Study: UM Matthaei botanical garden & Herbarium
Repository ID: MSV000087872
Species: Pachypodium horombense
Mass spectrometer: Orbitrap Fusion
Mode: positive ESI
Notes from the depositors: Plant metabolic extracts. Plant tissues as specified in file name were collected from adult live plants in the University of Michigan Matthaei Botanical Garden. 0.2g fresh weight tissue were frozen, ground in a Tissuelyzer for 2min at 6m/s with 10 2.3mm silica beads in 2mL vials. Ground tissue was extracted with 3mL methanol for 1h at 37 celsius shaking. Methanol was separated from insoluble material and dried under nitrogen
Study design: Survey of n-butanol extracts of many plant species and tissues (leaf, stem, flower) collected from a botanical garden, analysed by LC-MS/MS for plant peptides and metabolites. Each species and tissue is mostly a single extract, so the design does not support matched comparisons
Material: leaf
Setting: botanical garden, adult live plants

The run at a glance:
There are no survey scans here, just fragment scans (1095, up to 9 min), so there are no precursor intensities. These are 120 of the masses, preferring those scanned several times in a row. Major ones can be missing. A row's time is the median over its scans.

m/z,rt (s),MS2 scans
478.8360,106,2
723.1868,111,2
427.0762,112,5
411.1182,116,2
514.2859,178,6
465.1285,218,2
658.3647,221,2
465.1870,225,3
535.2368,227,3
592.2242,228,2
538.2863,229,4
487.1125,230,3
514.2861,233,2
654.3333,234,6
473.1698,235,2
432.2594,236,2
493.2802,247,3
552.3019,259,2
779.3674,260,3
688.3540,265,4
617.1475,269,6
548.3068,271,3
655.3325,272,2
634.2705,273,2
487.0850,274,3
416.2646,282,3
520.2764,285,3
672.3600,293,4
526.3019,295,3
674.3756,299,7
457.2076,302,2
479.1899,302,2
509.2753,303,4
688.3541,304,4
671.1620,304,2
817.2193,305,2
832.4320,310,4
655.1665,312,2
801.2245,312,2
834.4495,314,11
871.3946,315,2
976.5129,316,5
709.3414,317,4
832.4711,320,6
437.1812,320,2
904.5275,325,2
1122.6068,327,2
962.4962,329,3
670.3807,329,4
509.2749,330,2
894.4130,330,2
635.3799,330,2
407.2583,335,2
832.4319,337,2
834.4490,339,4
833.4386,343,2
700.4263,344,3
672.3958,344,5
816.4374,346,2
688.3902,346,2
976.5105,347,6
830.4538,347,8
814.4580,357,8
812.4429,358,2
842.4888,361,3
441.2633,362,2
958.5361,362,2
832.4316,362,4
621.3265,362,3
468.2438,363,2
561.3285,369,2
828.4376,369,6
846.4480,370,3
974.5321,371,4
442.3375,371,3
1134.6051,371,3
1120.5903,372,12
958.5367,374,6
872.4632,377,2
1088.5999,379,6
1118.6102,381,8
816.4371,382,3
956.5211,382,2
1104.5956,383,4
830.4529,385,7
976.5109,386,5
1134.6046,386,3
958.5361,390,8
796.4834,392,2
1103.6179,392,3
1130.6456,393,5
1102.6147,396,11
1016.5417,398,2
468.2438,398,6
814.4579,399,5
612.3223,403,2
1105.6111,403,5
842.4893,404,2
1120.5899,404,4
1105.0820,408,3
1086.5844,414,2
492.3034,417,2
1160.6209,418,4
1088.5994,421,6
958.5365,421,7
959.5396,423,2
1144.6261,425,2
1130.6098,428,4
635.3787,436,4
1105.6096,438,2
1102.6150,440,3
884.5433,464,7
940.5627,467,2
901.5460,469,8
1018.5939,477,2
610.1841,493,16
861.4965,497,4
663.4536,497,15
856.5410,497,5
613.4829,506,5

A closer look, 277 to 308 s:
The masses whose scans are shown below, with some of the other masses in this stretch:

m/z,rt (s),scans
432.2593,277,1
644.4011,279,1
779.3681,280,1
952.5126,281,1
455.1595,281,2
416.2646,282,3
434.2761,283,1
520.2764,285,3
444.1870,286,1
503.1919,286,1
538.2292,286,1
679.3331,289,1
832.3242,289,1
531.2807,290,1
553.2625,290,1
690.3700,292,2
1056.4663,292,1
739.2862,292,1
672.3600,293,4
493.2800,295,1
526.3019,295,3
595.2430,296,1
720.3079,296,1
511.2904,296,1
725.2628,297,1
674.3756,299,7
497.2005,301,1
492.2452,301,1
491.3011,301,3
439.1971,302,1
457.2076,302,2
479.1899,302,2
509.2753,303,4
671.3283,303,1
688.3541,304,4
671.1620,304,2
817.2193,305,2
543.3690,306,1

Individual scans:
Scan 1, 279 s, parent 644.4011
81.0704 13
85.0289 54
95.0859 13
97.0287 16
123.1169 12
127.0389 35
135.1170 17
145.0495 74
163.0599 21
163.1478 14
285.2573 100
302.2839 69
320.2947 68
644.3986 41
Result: The ion is C33H58NO11+. Confidence 0.96. Likely class: Steroids and steroid derivatives.
Peak assignments: 81.0704 C6H9+ | 85.0289 C4H5O2+ | 95.0859 C7H11+ | 97.0287 C5H5O2+ | 123.1169 C9H15+ | 127.0389 C6H7O3+ | 135.1170 C10H15+ | 145.0495 C6H9O4+ | 163.0599 C6H11O5+ | 163.1478 C12H19+ | 285.2573 C21H33+ | 302.2839 C21H36N+ | 320.2947 C21H38NO+ | 644.3986 C33H58NO11+ (precursor)

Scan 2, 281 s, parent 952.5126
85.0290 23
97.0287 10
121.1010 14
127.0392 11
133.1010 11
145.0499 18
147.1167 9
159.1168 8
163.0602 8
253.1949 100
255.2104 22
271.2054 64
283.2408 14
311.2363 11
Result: Ion C45H78NO20+, likely [M+NH4]+ of C45H74O20; structure open. Confidence 0.75. Likely class: Steroids and steroid derivatives.
Chance of each structure for C45H74O20 [M+NH4]+: C=C(CCC1(O)OC2CC3C4CCC5CC(OC6OC(CO)C(O)C(O)C6OC6OC(CO)C(O)C(O)C6O)C(O)CC5(C)C4CCC3(C)C2C1C)COC1OC(CO)C(O)C(O)C1O, p=0.18 | C=C(CCC1(O)OC2CC3C4CCC5CC(OC6OC(CO)C(O)C(O)C6OC6OC(CO)C(O)C(O)C6O)CCC5(C)C4CC(O)C3(C)C2C1C)COC1OC(CO)C(O)C(O)C1O, p=0.04 | other, p=0.78
Peak assignments: 85.0290 C4H5O2+ | 97.0287 C5H5O2+ | 121.1010 C9H13+ | 127.0392 C6H7O3+ | 133.1010 C10H13+ | 145.0499 C6H9O4+ | 147.1167 C11H15+ | 159.1168 C12H15+ | 163.0602 C6H11O5+ | 253.1949 C19H25+ | 255.2104 C19H27+ | 271.2054 C19H27O+ | 283.2408 C21H31+ | 311.2363 C22H31O+

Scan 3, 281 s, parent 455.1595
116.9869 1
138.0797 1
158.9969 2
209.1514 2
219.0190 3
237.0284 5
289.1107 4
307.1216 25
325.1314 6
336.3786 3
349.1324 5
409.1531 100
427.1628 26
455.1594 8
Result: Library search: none. Tentative formulas, best first: C19H27N4O7S+, score 0.33. Mass differences fit CH2O2 to 409.1531.

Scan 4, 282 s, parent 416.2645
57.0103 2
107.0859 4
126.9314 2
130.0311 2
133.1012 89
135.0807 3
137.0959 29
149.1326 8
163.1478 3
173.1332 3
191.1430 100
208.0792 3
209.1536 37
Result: Ion C21H38NO7+, likely [M+NH4]+ of C21H34O7; structure open. Confidence 0.74.
Peak assignments: 107.0859 C8H11+ | 133.1012 C10H13+ | 137.0959 C9H13O+ | 149.1326 C11H17+ | 191.1430 C13H19O+ | 209.1536 C13H21O2+

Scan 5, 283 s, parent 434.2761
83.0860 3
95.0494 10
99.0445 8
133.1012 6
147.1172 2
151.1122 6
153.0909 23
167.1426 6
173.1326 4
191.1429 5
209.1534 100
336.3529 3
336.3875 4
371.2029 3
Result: Ion C21H40NO8+, likely [M+NH4]+ of C21H36O8; structure open. Confidence 0.74.
Peak assignments: 95.0494 C6H7O+ | 99.0445 C5H7O2+ | 133.1012 C10H13+ | 151.1122 C10H15O+ | 153.0909 C9H13O2+ | 167.1426 C11H19O+ | 191.1429 C13H19O+ | 209.1534 C13H21O2+

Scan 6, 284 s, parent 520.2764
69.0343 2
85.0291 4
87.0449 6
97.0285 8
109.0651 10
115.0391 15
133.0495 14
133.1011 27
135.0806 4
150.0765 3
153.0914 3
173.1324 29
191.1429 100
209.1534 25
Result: The ion is C24H42NO11+. Confidence 0.99.
Peak assignments: 87.0449 C4H7O2+ | 97.0285 C5H5O2+ | 109.0651 C7H9O+ | 115.0391 C5H7O3+ | 133.0495 C5H9O4+ | 133.1011 C10H13+ | 135.0806 C9H11O+ | 173.1324 C13H17+ | 191.1429 C13H19O+ | 209.1534 C13H21O2+

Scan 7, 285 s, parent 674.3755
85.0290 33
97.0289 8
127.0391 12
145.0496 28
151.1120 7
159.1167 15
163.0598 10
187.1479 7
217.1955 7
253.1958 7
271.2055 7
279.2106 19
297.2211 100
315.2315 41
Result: [M+NH4]+ of C33H52O13; a weak lead is Carumbelloside I, CC(=O)C1CCC2(O)C3CC=C4CC(OC5OC(COC6OC(CO)C(O)C(O)C6O)C(O)C(O)C5O)CCC4(C)C3CCC12C or something close to it. Confidence 0.52. Likely class: Steroids and steroid derivatives.
Chance of each structure for C33H52O13 [M+NH4]+: Carumbelloside I, CC(=O)C1CCC2(O)C3CC=C4CC(OC5OC(COC6OC(CO)C(O)C(O)C6O)C(O)C(O)C5O)CCC4(C)C3CCC12C, p=0.18 | CC(=O)C1CCC2(O)C3CC=C4CC(OC5OC(CO)C(OC6OC(CO)C(O)C(O)C6O)C(O)C5O)CCC4(C)C3CCC12C, p=0.16 | other, p=0.66
Peak assignments: 85.0290 C4H5O2+ | 97.0289 C5H5O2+ | 127.0391 C6H7O3+ | 145.0496 C6H9O4+ | 151.1120 C10H15O+ | 159.1167 C12H15+ | 163.0598 C6H11O5+ | 187.1479 C14H19+ | 217.1955 C16H25+ | 253.1958 C19H25+ | 271.2055 C19H27O+ | 279.2106 C21H27+ | 297.2211 C21H29O+ | 315.2315 C21H31O2+

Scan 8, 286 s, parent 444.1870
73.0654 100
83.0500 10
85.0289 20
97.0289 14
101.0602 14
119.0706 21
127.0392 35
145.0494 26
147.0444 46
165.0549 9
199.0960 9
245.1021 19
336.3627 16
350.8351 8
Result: Ion C20H30NO10+, likely [M+NH4]+ of C20H26O10; structure open. Confidence 0.83.
Peak assignments: 73.0654 C4H9O+ | 83.0500 C5H7O+ | 85.0289 C4H5O2+ | 97.0289 C5H5O2+ | 101.0602 C5H9O2+ | 119.0706 C5H11O3+ | 127.0392 C6H7O3+ | 145.0494 C6H9O4+ | 147.0444 C9H7O2+ | 165.0549 C9H9O3+ | 199.0960 C10H15O4+ | 245.1021 C11H17O6+

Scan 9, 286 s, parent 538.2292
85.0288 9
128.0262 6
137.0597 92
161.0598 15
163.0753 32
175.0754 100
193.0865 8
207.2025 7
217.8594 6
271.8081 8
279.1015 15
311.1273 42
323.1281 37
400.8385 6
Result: [M+NH4]+ of C26H32O11; a weak lead is COc1cc(C2Oc3c(OC)cc(C=CCO)cc3C2COC2OC(CO)C(O)C(O)C2O)ccc1O or something close to it. Confidence 0.51. Likely class: 2-arylbenzofuran flavonoids.
Peak assignments: 85.0288 C4H5O2+ | 137.0597 C8H9O2+ | 161.0598 C10H9O2+ | 163.0753 C10H11O2+ | 175.0754 C11H11O2+ | 193.0865 C11H13O3+ | 279.1015 C18H15O3+ | 311.1273 C19H19O4+

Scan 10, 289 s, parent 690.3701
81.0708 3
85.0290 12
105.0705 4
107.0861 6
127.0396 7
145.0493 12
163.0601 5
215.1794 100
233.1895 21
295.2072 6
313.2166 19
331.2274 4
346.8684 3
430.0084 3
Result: Ion C33H56NO14+, likely [M+NH4]+ of C33H52O14; structure open. Confidence 0.99.
Peak assignments: 85.0290 C4H5O2+ | 105.0705 C8H9+ | 107.0861 C8H11+ | 127.0396 C6H7O3+ | 145.0493 C6H9O4+ | 163.0601 C6H11O5+ | 215.1794 C16H23+ | 233.1895 C16H25O+ | 295.2072 C21H27O+ | 313.2166 C21H29O2+ | 331.2274 C21H31O3+

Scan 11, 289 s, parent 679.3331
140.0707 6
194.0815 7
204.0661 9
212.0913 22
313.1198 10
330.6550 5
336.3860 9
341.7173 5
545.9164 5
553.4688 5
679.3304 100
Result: The ion is C33H52NaO13+. This ion alone may not settle the call.

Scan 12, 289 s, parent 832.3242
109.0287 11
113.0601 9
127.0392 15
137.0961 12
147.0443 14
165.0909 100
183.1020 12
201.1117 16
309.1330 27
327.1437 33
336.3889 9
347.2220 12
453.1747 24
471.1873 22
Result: Tentative composition C37H54NO20+. Confidence 0.51.
Peak assignments: 109.0287 C6H5O2+ | 113.0601 C6H9O2+ | 127.0392 C6H7O3+ | 137.0961 C9H13O+ | 147.0443 C9H7O2+ | 165.0909 C10H13O2+ | 183.1020 C10H15O3+ | 201.1117 C10H17O4+ | 309.1330 C16H21O6+ | 327.1437 C16H23O7+ | 347.2220 C21H31O4+ | 453.1747 C22H29O10+ | 471.1873 C22H31O11+

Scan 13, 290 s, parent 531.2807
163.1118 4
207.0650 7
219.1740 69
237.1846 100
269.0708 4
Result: The ion is C26H43O11+. Confidence 0.93.
Peak assignments: 207.0650 C11H11O4+ | 219.1740 C15H23O+ | 237.1846 C15H25O2+

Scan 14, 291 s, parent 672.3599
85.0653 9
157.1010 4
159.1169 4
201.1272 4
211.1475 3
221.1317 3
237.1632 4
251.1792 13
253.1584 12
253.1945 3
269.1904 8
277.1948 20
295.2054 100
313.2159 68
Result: Ion C33H54NO13+, likely [M+NH4]+ of C33H50O13; structure open. Confidence 0.98. Likely class: Steroids and steroid derivatives.
Peak assignments: 85.0653 C5H9O+ | 157.1010 C12H13+ | 159.1169 C12H15+ | 201.1272 C14H17O+ | 251.1792 C19H23+ | 253.1584 C18H21O+ | 269.1904 C19H25O+ | 277.1948 C21H25+ | 295.2054 C21H27O+ | 313.2159 C21H29O2+

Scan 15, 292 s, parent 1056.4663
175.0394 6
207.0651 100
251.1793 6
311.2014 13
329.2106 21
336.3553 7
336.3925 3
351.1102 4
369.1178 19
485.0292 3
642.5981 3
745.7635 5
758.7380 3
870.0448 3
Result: Tentative composition C50H74NO23+. Confidence 0.53.
Peak assignments: 175.0394 C10H7O3+ | 207.0651 C11H11O4+ | 251.1793 C19H23+ | 311.2014 C21H27O2+ | 329.2106 C21H29O3+ | 369.1178 C17H21O9+

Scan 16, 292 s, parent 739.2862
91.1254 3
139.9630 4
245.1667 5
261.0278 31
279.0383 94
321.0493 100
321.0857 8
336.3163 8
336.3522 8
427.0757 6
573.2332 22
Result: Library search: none. Tentative formulas, best first: C38H49ClNaO11+, score 0.17.

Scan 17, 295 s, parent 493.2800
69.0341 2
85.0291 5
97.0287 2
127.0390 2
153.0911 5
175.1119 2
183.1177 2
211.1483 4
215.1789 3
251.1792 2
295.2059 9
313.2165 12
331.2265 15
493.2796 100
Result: The ion is C27H41O8+. Confidence 0.94.
Peak assignments: 69.0341 C4H5O+ | 85.0291 C4H5O2+ | 97.0287 C5H5O2+ | 127.0390 C6H7O3+ | 153.0911 C9H13O2+ | 175.1119 C12H15O+ | 183.1177 C14H15+ | 211.1483 C16H19+ | 215.1789 C16H23+ | 251.1792 C19H23+ | 295.2059 C21H27O+ | 313.2165 C21H29O2+ | 331.2265 C21H31O3+ | 493.2796 C27H41O8+ (precursor)

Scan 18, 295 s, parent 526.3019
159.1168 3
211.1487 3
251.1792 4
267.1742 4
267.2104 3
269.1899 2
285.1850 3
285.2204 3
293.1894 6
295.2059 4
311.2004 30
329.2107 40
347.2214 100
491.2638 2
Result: Ion C27H44NO9+, likely [M+NH4]+ of C27H40O9; structure open. Confidence 0.97.
Peak assignments: 251.1792 C19H23+ | 329.2107 C21H29O3+ | 347.2214 C21H31O4+

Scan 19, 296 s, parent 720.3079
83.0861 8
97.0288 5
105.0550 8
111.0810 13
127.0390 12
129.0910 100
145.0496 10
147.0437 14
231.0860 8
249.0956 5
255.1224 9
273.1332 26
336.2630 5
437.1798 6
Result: Ion C32H50NO17+, likely [M+NH4]+ of C32H46O17; structure open. A better scan would help confirm this. Confidence 0.88.
Peak assignments: 83.0861 C6H11+ | 97.0288 C5H5O2+ | 105.0550 C4H9O3+ | 111.0810 C7H11O+ | 127.0390 C6H7O3+ | 129.0910 C7H13O2+ | 145.0496 C6H9O4+ | 147.0437 C9H7O2+ | 231.0860 C10H15O6+ | 255.1224 C13H19O5+ | 273.1332 C13H21O6+ | 437.1798 C22H29O9+

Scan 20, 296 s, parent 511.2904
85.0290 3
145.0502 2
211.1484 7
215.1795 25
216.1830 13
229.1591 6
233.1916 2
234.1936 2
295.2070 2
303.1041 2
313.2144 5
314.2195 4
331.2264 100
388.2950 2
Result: Tentative composition C27H43O9+. Confidence 0.81.
Peak assignments: 211.1484 C16H19+ | 215.1795 C16H23+ | 229.1591 C16H21O+ | 331.2264 C21H31O3+

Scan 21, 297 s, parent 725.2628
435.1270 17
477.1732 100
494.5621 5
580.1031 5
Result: Comes out with scan 19, and together they fit one molecule, C32H46O17, as [M+NH4]+ there and [M+Na]+ here. So this ion is probably C32H46NaO17+.
Peak assignments: 477.1732 C22H30NaO10+

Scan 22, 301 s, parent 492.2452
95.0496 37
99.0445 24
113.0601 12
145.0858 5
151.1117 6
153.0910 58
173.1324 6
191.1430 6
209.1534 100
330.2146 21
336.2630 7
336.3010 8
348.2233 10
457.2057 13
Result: Ion C22H38NO11+, likely [M+NH4]+ of C22H34O11; structure open. A better scan would help confirm this. Confidence 0.89.
Peak assignments: 95.0496 C6H7O+ | 99.0445 C5H7O2+ | 113.0601 C6H9O2+ | 145.0858 C7H13O3+ | 151.1117 C10H15O+ | 153.0910 C9H13O2+ | 173.1324 C13H17+ | 191.1430 C13H19O+ | 209.1534 C13H21O2+ | 457.2057 C22H33O10+ (loss of H2O + NH3)

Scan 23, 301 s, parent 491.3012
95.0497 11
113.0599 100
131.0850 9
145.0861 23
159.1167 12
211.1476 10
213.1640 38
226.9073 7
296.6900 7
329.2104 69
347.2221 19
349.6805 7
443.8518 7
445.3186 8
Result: The ion is C28H43O7+. Confidence 1.00.
Chance of each structure for C28H42O7 [M+H]+: COC1CC(OC2CCC3(C)C(=CCC4C3CCC3(C)C5C6COC43OC5CO6)C2)OC(C)C1O, p=0.17 | other, p=0.83
Peak assignments: 95.0497 C6H7O+ | 113.0599 C6H9O2+ | 131.0850 C10H11+ | 145.0861 C7H13O3+ | 159.1167 C12H15+ | 211.1476 C16H19+ | 213.1640 C16H21+ | 329.2104 C21H29O3+ | 347.2221 C21H31O4+

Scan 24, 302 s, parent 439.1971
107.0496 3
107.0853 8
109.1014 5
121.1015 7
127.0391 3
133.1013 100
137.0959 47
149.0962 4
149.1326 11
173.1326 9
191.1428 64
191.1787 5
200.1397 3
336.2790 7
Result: The ion is C22H31O9+. Confidence 0.94.
Peak assignments: 107.0853 C8H11+ | 109.1014 C8H13+ | 121.1015 C9H13+ | 133.1013 C10H13+ | 137.0959 C9H13O+ | 149.0962 C10H13O+ | 149.1326 C11H17+ | 173.1326 C13H17+ | 191.1428 C13H19O+ | 191.1787 C14H23+

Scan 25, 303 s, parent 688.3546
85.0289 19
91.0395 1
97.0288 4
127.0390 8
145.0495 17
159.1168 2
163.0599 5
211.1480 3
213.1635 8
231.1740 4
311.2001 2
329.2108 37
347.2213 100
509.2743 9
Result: Level 3: related to the [M+NH4]+ ion of Xysmalorin, CC12CCC(OC3OC(CO)C(O)C(O)C3OC3OC(CO)C(O)C(O)C3O)CC1=CCC1C2CCC2(C)C(C3=CC(=O)OC3)CCC12O, with -C2H2 (-26.0157 Da). 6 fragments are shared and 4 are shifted. Likely C33H50O14, observed as [M+NH4]+. The link is tentative.
Peak assignments: 85.0289 C4H5O2+ | 97.0288 C5H5O2+ | 127.0390 C6H7O3+ | 145.0495 C6H9O4+ | 159.1168 C12H15+ | 163.0599 C6H11O5+ | 311.2001 C21H27O2+ | 329.2108 C21H29O3+ | 347.2213 C21H31O4+

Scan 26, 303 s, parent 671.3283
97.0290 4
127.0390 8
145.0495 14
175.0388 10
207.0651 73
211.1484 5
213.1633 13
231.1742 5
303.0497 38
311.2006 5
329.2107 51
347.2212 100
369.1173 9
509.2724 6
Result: Elutes with scan 25, and the two masses fit one molecule, C33H50O14, as [M+NH4]+ there and [M+H]+ here. The ion is then C33H51O14+.
Peak assignments: 127.0390 C6H7O3+ | 145.0495 C6H9O4+ | 175.0388 C10H7O3+ | 207.0651 C11H11O4+ | 211.1484 C16H19+ | 213.1633 C16H21+ | 231.1742 C16H23O+ | 303.0497 C15H11O7+ | 311.2006 C21H27O2+ | 329.2107 C21H29O3+ | 347.2212 C21H31O4+ | 369.1173 C17H21O9+ | 509.2724 C27H41O9+

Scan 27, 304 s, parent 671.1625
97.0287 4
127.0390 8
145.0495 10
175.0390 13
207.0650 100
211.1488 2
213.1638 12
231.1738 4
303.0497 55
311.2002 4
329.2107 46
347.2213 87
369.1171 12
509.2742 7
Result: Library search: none. Tentative formulas, best first: C32H31O16+, score 0.51. Top candidate: [M+H]+ of C32H30O16. Under C32H31O16+: assigned product ions: 369.1171 C17H21O9+, 303.0497 C15H11O7+, 213.1638 C16H21+, 207.0650 C11H11O4+, 175.0390 C10H7O3+, 145.0495 C6H9O4+, 127.0390 C6H7O3+, 97.0287 C5H5O2+.

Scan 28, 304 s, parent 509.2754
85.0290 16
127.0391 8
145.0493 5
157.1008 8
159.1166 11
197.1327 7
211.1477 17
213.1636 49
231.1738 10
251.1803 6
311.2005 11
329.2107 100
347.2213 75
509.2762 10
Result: Ion C27H41O9+, likely [M+H]+ of C27H40O9; structure open. Confidence 0.83.
Peak assignments: 85.0290 C4H5O2+ | 127.0391 C6H7O3+ | 145.0493 C6H9O4+ | 157.1008 C12H13+ | 159.1166 C12H15+ | 197.1327 C15H17+ | 211.1477 C16H19+ | 213.1636 C16H21+ | 231.1738 C16H23O+ | 251.1803 C19H23+ | 311.2005 C21H27O2+ | 329.2107 C21H29O3+ | 347.2213 C21H31O4+ | 509.2762 C27H41O9+ (precursor)

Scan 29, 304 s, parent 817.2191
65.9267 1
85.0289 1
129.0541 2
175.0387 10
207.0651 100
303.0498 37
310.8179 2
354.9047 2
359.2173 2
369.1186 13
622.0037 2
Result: The ion is C38H41O20+. Confidence 1.00. Likely class: Flavonoids.
Peak assignments: 175.0387 C10H7O3+ | 207.0651 C11H11O4+ | 303.0498 C15H11O7+ | 369.1186 C17H21O9+

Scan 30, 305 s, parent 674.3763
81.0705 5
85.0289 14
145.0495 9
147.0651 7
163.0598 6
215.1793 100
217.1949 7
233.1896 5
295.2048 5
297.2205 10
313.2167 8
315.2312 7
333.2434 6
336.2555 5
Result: Ion C33H56NO13+, likely [M+NH4]+ of C33H52O13; structure open. Confidence 0.92.
Peak assignments: 81.0705 C6H9+ | 85.0289 C4H5O2+ | 145.0495 C6H9O4+ | 147.0651 C6H11O4+ | 163.0598 C6H11O5+ | 215.1793 C16H23+ | 217.1949 C16H25+ | 233.1896 C16H25O+ | 295.2048 C21H27O+ | 297.2205 C21H29O+ | 313.2167 C21H29O2+ | 315.2312 C21H31O2+ | 333.2434 C21H33O3+

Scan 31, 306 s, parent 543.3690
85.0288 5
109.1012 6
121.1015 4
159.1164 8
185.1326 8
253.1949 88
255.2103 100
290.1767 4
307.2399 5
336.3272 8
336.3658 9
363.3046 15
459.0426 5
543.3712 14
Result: Tentative composition C33H51O6+. Confidence 0.64.
Chance of each structure for C33H50O6 [M+H]+: CC(=O)OC1CCC2(C)C(CCC3C2CCC2(C)C3CC(OC(C)=O)C2C(C)C2=C(C(C)=O)CC(C)CO2)C1, p=0.12 | other, p=0.88
Peak assignments: 85.0288 C4H5O2+ | 109.1012 C8H13+ | 121.1015 C9H13+ | 159.1164 C12H15+ | 185.1326 C14H17+ | 253.1949 C19H25+ | 255.2103 C19H27+ | 363.3046 C27H39+ | 543.3712 C33H51O6+ (precursor)

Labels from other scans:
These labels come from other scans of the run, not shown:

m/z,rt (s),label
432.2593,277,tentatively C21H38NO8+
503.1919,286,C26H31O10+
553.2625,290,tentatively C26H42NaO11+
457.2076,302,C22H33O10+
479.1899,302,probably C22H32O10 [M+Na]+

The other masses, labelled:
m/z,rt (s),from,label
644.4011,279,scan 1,C33H58NO11+
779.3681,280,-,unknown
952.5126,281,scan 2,probably C45H74O20 [M+NH4]+
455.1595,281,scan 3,unknown
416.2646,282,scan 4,probably C21H34O7 [M+NH4]+
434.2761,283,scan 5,probably C21H36O8 [M+NH4]+
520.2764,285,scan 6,C24H42NO11+
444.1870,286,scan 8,probably C20H26O10 [M+NH4]+
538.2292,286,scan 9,"tentatively COc1cc(C2Oc3c(OC)cc(C=CCO)cc3C2COC2OC(CO)C(O)C(O)C2O)ccc1O or an isomer, C26H32O11 [M+NH4]+"
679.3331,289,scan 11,probably C33H52NaO13+
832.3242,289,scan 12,tentatively C37H54NO20+
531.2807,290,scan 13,C26H43O11+
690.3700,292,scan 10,probably C33H52O14 [M+NH4]+
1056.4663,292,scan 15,tentatively C50H74NO23+
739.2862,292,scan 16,unknown
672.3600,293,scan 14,probably C33H50O13 [M+NH4]+
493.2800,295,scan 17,C27H41O8+
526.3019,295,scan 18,probably C27H40O9 [M+NH4]+
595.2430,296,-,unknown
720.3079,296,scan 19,probably C32H46O17 [M+NH4]+
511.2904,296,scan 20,tentatively C27H43O9+
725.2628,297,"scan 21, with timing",probably [M+Na]+ of the molecule that gives 720.3079 (C32H46O17)
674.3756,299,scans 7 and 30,"tentatively Carumbelloside I or an isomer, C33H52O13 [M+NH4]+"
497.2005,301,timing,probably [M+Na]+ of the molecule that gives 492.2452 (C22H34O11)
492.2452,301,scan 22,probably C22H34O11 [M+NH4]+
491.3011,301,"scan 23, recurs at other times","C28H43O7+ (perhaps background, or a peak's tail)"
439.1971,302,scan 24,C22H31O9+
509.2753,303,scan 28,probably C27H40O9 [M+H]+
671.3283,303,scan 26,probably C33H50O14 [M+H]+
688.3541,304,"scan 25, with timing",probably [M+NH4]+ of the molecule that gives 671.3283 (C33H50O14)
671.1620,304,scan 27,unknown
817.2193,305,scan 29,C38H41O20+
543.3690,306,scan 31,tentatively C33H51O6+

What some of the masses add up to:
- At 296 s, 2 masses probably come from one molecule, C32H46O17: 720.3079 [M+NH4]+ and 725.2628 [M+Na]+.
- At 301 s, 2 masses probably come from one molecule, C22H34O11: 492.2452 [M+NH4]+ and 497.2005 [M+Na]+.
- At 303 s, 2 masses probably come from one molecule, C33H50O14: 671.3283 [M+H]+ and 688.3541 [M+NH4]+.